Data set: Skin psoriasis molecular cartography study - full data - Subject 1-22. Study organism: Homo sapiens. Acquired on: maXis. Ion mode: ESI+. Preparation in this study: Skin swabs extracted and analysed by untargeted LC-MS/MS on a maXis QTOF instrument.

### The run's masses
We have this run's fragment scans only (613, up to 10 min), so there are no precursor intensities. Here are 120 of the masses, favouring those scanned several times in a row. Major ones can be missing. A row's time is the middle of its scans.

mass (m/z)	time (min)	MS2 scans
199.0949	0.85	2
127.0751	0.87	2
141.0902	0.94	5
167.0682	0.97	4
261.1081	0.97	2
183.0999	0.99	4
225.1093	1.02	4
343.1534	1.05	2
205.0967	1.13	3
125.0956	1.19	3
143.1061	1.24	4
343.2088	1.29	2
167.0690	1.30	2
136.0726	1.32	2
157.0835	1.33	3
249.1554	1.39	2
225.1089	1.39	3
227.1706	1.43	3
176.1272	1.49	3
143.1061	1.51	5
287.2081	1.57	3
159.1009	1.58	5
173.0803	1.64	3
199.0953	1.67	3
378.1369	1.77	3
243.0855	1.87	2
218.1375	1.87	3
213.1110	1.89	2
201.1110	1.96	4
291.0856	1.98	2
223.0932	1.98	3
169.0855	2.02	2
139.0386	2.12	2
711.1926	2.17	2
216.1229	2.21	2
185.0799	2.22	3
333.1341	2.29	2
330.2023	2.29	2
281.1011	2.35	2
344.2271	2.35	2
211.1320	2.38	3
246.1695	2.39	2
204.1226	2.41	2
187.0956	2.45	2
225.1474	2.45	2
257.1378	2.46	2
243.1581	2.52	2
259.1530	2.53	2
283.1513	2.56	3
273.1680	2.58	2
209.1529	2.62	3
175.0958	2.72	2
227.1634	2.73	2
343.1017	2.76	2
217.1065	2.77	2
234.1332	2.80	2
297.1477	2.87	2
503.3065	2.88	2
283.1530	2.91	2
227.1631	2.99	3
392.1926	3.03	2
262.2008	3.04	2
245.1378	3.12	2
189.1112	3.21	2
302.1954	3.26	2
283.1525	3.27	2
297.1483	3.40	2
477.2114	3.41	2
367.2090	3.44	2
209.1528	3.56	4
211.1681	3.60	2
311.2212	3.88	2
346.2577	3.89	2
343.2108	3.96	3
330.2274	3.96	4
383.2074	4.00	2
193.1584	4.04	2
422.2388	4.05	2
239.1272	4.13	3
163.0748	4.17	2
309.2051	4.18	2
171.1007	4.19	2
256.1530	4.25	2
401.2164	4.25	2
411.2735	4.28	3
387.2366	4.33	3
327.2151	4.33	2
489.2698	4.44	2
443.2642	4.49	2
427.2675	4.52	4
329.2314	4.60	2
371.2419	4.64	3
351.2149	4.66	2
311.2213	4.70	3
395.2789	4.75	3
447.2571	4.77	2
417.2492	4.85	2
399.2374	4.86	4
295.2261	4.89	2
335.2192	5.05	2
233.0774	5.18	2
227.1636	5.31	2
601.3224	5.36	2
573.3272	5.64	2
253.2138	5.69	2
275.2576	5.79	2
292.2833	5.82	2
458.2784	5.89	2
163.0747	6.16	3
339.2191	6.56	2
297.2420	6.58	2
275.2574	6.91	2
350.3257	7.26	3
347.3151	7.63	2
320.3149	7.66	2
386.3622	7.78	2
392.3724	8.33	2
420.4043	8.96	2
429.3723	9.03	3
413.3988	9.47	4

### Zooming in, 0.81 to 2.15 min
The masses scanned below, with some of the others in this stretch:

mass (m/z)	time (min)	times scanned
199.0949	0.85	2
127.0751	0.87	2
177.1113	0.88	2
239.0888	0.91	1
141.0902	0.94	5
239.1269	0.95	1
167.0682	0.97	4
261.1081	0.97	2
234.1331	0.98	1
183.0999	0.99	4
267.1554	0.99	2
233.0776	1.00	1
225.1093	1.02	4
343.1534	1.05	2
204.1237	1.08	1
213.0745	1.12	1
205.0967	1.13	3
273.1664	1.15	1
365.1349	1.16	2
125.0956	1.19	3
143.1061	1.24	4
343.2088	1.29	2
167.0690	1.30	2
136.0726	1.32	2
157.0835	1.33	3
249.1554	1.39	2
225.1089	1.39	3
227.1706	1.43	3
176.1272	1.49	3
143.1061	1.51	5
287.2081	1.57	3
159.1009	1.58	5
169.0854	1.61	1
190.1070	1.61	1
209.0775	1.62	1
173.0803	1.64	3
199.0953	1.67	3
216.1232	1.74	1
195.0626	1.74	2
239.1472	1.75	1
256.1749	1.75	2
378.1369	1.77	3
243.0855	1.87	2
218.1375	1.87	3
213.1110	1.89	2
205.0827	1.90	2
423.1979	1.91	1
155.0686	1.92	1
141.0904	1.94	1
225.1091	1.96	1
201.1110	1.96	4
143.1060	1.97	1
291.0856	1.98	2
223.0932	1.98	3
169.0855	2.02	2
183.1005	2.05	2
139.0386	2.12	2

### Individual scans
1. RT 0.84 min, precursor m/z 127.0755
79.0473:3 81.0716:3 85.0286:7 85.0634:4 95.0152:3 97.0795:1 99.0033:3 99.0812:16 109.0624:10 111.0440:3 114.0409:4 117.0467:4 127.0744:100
C7H11O2+; most likely C7H10O2 as [M+H]+. No structure assigned. (p = 0.93).
Fragment ions:
- 85.0286 = C4H5O2+ (loss of C3H6)
- 85.0634 = C5H9O+ (loss of C2H2O)
- 99.0812 = C6H11O+ (loss of CO)
- 111.0440 = C6H7O2+ (loss of CH4)
- 127.0744 = C7H11O2+ precursor
Ranked candidates for C7H10O2 [M+H]+:
- CC1CC(C)C(=O)C1=O 32%
- 3-methylidene-5-oxohexanal, C=C(CC=O)CC(C)=O 13%
- 3-Methyl-1,2-cyclohexanedione, CC1CCCC(=O)C1=O 6%
- something else 49%

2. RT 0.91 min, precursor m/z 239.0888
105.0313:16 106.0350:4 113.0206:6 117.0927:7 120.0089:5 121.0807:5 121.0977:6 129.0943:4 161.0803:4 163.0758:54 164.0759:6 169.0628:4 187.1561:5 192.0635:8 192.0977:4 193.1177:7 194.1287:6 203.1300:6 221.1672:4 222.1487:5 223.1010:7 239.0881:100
The ion is C10H16NaO5+. This ion alone may not settle the call. (p = 0.97).
Fragment ions:
- 105.0313 = C5H6NaO+
- 113.0206 = C3H6NaO3+
- 161.0803 = C7H13O4+ (loss of C3H3NaO)
- 163.0758 = C10H11O2+
- 239.0881 = C10H16NaO5+ precursor

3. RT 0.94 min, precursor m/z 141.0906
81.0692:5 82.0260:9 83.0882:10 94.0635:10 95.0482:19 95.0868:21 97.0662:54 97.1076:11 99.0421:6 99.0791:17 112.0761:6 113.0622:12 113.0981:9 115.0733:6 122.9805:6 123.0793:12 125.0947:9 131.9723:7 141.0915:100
The ion is C8H13O2+.

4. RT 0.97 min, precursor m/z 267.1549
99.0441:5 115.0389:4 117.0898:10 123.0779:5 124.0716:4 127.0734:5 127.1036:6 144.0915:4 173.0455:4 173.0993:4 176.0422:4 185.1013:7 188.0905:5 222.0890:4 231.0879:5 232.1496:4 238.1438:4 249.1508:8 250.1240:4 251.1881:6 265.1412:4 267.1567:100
Best ion formula, uncertain: C13H24NaO4+. A better scan would help confirm this.

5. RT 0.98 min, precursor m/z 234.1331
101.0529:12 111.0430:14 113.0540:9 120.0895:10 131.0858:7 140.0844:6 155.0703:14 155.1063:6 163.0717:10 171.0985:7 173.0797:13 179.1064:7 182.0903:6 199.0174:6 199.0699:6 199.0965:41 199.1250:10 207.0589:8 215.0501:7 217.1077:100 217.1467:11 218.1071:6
The ion is C10H20NO5+. (p = 0.99).
Fragment ions:
- 111.0430 = C6H7O2+
- 155.0703 = C8H11O3+
- 155.1063 = C9H15O2+ (loss of CH5NO3)
- 173.0797 = C8H13O4+ (loss of C2H7NO)
- 199.0965 = C10H15O4+ (loss of H2O + NH3)
- 217.1077 = C10H17O5+ (loss of NH3)

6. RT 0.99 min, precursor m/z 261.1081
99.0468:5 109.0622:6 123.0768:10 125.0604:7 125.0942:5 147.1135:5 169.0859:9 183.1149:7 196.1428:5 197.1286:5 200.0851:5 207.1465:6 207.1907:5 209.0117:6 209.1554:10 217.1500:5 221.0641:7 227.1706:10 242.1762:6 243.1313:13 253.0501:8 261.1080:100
Best ion formula, uncertain: C13H18NaO4+. This ion alone may not settle the call.

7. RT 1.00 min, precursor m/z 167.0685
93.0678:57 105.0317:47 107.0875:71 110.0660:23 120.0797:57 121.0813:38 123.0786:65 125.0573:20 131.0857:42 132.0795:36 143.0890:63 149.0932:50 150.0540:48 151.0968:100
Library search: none. Formula: undetermined. Mass differences fit C2H2O to 125.0573, CO2 to 123.0786, C2H2O3 to 93.0678.

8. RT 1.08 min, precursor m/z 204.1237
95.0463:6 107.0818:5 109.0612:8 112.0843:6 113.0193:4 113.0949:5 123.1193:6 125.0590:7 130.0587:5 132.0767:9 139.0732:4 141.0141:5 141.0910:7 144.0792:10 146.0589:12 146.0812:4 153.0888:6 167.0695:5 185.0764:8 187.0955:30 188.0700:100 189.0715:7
Best ion formula, uncertain: C9H18NO4+. A better scan would help confirm this. Some main peaks are unassigned, so the spectrum may be mixed.

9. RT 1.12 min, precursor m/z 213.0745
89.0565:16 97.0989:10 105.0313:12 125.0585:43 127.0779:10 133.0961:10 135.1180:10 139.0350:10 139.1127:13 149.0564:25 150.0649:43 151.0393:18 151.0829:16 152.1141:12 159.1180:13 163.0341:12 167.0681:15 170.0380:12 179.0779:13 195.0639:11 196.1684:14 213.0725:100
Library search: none. Tentative formulas, best first: C9H10N4NaO+, score 0.26. Mass differences fit H2O to 195.0639, CH2O2 to 167.0681. Low-mass fragments fit 133.0961 C5H13N2O2+.

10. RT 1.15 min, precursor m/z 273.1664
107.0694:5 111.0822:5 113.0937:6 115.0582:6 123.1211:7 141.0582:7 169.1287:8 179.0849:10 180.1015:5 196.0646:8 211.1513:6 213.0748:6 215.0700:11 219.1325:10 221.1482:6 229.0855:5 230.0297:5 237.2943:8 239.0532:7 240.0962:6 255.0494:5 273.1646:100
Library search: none. Formula: undetermined. Mass differences fit 3 H2O to 219.1325. Low-mass fragments fit 107.0694 C4H11O3+.

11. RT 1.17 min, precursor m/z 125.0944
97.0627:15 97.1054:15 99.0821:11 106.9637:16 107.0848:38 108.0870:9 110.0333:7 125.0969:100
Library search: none. Formula: undetermined. Mass differences fit C2H4 to 97.0627. Low-mass fragments fit 107.0848 C8H11+.

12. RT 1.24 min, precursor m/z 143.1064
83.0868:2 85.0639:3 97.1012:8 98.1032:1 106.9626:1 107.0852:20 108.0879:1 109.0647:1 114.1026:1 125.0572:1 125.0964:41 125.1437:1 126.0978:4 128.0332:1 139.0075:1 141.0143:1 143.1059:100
C8H15O2+; most likely C8H14O2 as [M+H]+. No structure assigned. (p = 0.97). Class: Lactones.
Fragment ions:
- 85.0639 = C5H9O+ (loss of C3H6O)
- 97.1012 = C7H13+ (loss of CH2O2)
- 107.0852 = C8H11+ (loss of 2 H2O)
- 125.0964 = C8H13O+ (loss of H2O)
- 143.1059 = C8H15O2+ precursor
Ranked candidates for C8H14O2 [M+H]+:
- CCCC1CCCC(=O)O1 24%
- gamma-Octanolactone, CCCCC1CCC(=O)O1 12%
- something else 64%

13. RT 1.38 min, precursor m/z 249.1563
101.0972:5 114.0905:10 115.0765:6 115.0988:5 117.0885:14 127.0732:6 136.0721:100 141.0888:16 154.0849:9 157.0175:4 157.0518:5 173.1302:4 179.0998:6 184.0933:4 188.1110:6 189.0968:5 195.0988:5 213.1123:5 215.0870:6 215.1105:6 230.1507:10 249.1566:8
The ion is C12H22N2NaO2+. This ion alone may not settle the call. (p = 0.95).
Fragment ions:
- 114.0905 = C6H12NO+
- 127.0732 = C5H12NaO2+
- 136.0721 = C6H11NNaO+
- 141.0888 = C6H14NaO2+
- 154.0849 = C8H12NO2+ (loss of C4H10NNa)
- 249.1566 = C12H22N2NaO2+ precursor

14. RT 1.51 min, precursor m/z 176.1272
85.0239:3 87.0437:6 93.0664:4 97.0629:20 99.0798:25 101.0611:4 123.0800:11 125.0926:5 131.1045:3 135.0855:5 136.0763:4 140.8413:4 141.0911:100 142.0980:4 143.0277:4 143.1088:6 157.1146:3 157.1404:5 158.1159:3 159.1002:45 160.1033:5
C8H18NO3+; most likely C8H14O3 as [M+NH4]+. No structure assigned. (p = 0.90).
Fragment ions:
- 87.0437 = C4H7O2+ (loss of C4H11NO)
- 99.0798 = C6H11O+ (loss of C2H7NO2)
- 123.0800 = C8H11O+ (loss of 2 H2O + NH3)
- 141.0911 = C8H13O2+ (loss of H2O + NH3)
- 159.1002 = C8H15O3+ (loss of NH3)

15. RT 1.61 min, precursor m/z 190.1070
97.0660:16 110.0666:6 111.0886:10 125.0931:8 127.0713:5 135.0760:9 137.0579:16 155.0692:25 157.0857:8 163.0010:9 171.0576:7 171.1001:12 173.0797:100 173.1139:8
The ion is C8H16NO4+. (p = 0.98).
Fragment ions:
- 137.0579 = C8H9O2+ (loss of 2 H2O + NH3)
- 155.0692 = C8H11O3+ (loss of H2O + NH3)
- 173.0797 = C8H13O4+ (loss of NH3)

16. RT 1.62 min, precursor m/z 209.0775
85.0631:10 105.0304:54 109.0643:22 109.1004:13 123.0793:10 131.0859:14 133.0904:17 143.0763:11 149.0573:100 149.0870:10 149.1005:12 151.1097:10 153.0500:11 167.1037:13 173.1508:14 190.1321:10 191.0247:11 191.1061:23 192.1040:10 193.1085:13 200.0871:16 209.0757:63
Best ion formula, uncertain: C9H14NaO4+. (p = 0.60).
Fragment ions:
- 105.0304 = C5H6NaO+
- 109.0643 = C7H9O+
- 123.0793 = C8H11O+ (loss of CH3NaO3)
- 149.0573 = C7H10NaO2+ (loss of C2H4O2)
- 209.0757 = C9H14NaO4+ precursor

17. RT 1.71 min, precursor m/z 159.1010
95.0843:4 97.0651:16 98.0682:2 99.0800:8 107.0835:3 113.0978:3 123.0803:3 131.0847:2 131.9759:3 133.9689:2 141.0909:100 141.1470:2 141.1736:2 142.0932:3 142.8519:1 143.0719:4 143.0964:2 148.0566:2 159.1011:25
C8H15O3+; most likely C8H14O3 as [M+H]+. No structure assigned. A better scan would help confirm this. (p = 0.92).
Fragment ions:
- 97.0651 = C6H9O+ (loss of C2H6O2)
- 99.0800 = C6H11O+ (loss of C2H4O2)
- 141.0909 = C8H13O2+ (loss of H2O)
- 159.1011 = C8H15O3+ precursor

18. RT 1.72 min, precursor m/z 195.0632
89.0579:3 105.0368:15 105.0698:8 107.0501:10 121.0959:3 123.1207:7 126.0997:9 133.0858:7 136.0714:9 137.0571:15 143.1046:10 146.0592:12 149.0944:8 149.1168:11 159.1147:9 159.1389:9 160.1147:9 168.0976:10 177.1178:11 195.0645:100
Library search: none. Formula: undetermined. Low-mass fragments fit 105.0698 C8H9+.

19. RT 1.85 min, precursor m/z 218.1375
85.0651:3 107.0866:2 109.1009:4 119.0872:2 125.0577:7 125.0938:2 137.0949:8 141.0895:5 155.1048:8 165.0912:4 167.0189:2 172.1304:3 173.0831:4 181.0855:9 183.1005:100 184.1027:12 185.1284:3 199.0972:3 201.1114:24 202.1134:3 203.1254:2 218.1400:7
C10H20NO4+; most likely C10H16O4 as [M+NH4]+. No structure assigned. A better scan would help confirm this. (p = 0.90).
Fragment ions:
- 109.1009 = C8H13+
- 137.0949 = C9H13O+
- 141.0895 = C8H13O2+ (loss of C2H7NO2)
- 155.1048 = C9H15O2+ (loss of CH5NO2)
- 165.0912 = C10H13O2+ (loss of 2 H2O + NH3)
- 183.1005 = C10H15O3+ (loss of H2O + NH3)
- 201.1114 = C10H17O4+ (loss of NH3)
- 218.1400 = C10H20NO4+ precursor
Ranked candidates for C10H16O4 [M+NH4]+:
- 6,9-dioxo-decanoic acid, CC(=O)CCC(=O)CCCCC(=O)O 6%
- 2-[1-(carboxymethyl)cyclohexyl]acetic acid, O=C(O)CC1(CC(=O)O)CCCCC1 4%
- CC12CCC3(C)C(C)(OOC3(C)O1)O2 3%
- something else 87%

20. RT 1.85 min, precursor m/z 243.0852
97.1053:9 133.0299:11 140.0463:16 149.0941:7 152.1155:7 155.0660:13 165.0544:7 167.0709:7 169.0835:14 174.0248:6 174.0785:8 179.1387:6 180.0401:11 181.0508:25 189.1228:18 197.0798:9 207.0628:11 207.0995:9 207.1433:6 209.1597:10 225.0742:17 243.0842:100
Best ion formula, uncertain: C11H15O6+.

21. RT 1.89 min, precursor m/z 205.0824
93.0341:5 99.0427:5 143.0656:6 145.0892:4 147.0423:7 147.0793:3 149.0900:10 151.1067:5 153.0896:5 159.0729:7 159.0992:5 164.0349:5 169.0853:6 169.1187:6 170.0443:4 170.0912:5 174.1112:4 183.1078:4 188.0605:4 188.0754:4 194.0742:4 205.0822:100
Best ion formula, uncertain: C10H14NaO3+. A better scan would help confirm this.

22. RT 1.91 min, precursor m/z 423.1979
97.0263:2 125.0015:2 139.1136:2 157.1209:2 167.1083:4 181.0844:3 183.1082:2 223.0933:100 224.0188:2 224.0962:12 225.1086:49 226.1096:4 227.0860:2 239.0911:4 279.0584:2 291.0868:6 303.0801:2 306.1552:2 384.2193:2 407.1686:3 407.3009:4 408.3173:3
Comes out with scan 19, and together they fit one molecule, C10H16O4, as [M+NH4]+ there and [2M+Na]+ here. That would make the ion C20H32NaO8+.
Fragment ions:
- 223.0933 = C10H16NaO4+
- 225.1086 = C10H18NaO4+

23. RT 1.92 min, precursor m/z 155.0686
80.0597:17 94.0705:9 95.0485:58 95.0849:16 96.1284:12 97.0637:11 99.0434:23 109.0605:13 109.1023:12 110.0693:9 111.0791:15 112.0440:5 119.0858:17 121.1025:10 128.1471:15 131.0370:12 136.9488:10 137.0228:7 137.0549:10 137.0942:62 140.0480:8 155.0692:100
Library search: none. Formula: undetermined. Mass differences fit CO2 to 111.0791. Low-mass fragments fit 95.0849 C7H11+.

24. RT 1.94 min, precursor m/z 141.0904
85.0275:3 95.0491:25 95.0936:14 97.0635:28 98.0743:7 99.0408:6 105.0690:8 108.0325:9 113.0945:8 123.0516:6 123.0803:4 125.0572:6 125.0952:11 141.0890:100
C8H13O2+; most likely C8H12O2 as [M+H]+. No structure assigned. (p = 0.72).
Fragment ions:
- 85.0275 = C4H5O2+ (loss of C4H8)
- 95.0491 = C6H7O+ (loss of C2H6O)
- 97.0635 = C6H9O+ (loss of C2H4O)
- 105.0690 = C8H9+ (loss of 2 H2O)
- 113.0945 = C7H13O+ (loss of CO)
- 123.0803 = C8H11O+ (loss of H2O)
- 141.0890 = C8H13O2+ precursor

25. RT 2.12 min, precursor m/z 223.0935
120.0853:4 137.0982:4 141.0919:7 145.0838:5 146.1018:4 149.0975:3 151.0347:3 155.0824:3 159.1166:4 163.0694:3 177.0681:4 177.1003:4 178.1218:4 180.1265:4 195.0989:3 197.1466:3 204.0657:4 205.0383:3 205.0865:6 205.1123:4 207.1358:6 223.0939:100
Best ion formula, uncertain: C10H16NaO4+.

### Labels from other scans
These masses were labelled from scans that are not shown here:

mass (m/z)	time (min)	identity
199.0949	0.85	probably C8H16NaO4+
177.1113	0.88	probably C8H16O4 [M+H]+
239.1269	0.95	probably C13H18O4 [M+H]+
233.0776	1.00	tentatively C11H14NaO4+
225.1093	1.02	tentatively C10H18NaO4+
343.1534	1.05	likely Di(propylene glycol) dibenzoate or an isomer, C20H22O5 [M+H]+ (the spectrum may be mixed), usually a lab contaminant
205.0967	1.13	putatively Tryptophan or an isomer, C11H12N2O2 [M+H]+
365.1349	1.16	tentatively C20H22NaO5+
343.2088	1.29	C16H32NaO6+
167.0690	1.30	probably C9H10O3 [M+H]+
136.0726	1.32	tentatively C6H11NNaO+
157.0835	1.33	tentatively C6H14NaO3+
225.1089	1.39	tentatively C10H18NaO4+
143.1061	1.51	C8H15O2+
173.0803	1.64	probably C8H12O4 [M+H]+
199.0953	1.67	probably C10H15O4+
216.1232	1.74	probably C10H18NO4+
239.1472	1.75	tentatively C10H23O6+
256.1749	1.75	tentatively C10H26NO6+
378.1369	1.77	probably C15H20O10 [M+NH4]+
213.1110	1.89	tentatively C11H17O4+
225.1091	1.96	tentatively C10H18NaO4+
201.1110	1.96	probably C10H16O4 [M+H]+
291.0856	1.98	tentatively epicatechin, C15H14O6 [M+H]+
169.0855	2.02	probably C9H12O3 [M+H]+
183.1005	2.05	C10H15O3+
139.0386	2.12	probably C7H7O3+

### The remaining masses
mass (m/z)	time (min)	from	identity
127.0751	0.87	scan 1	probably C7H10O2 [M+H]+
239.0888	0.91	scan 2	probably C10H16NaO5+
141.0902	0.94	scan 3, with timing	probably [M+H-2H2O]+ of the molecule that gives 177.1113 (C8H16O4)
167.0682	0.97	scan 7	no label
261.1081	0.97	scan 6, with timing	probably [M+Na]+ of the molecule that gives 239.1269 (C13H18O4)
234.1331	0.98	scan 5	C10H20NO5+
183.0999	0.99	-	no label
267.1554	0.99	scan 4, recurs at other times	tentatively C13H24NaO4+ (perhaps background, or a peak's tail)
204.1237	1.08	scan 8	tentatively C9H18NO4+ (the spectrum may be mixed)
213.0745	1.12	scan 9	no label
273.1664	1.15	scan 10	no label
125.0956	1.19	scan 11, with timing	probably [M+H-H2O]+ of the molecule that gives 143.1061 (C8H14O2)
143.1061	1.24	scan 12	probably C8H14O2 [M+H]+
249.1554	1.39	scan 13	probably C12H22N2NaO2+
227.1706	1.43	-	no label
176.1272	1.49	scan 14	probably C8H14O3 [M+NH4]+
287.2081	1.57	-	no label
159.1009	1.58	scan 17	probably C8H14O3 [M+H]+
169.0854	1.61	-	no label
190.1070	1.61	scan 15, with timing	probably [M+NH4]+ of the molecule that gives 173.0803 (C8H12O4)
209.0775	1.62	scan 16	tentatively C9H14NaO4+
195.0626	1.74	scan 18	no label
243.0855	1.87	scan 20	tentatively C11H15O6+
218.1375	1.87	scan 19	probably C10H16O4 [M+NH4]+
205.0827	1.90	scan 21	tentatively C10H14NaO3+
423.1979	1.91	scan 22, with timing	probably [2M+Na]+ of the molecule that gives 218.1375 (C10H16O4)
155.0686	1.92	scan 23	no label
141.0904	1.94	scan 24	probably C8H12O2 [M+H]+
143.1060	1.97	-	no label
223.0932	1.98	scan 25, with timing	probably [M+Na]+ of the molecule that gives 201.1110 (C10H16O4)

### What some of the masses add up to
- At 0.88 min, 2 masses probably come from one molecule, C8H16O4: 177.1113 [M+H]+ and 141.0902 [M+H-2H2O]+.
- At 0.95 min, 2 masses probably come from one molecule, C13H18O4: 239.1269 [M+H]+ and 261.1081 [M+Na]+.
- At 1.24 min, 2 masses probably come from one molecule, C8H14O2: 143.1061 [M+H]+ and 125.0956 [M+H-H2O]+.
- At 1.64 min, 2 masses probably come from one molecule, C8H12O4: 173.0803 [M+H]+ and 190.1070 [M+NH4]+.
- At 1.87 min, 2 masses probably come from one molecule, C10H16O4: 218.1375 [M+NH4]+ and 423.1979 [2M+Na]+.
- At 1.96 min, 2 masses probably come from one molecule, C10H16O4: 201.1110 [M+H]+ and 223.0932 [M+Na]+.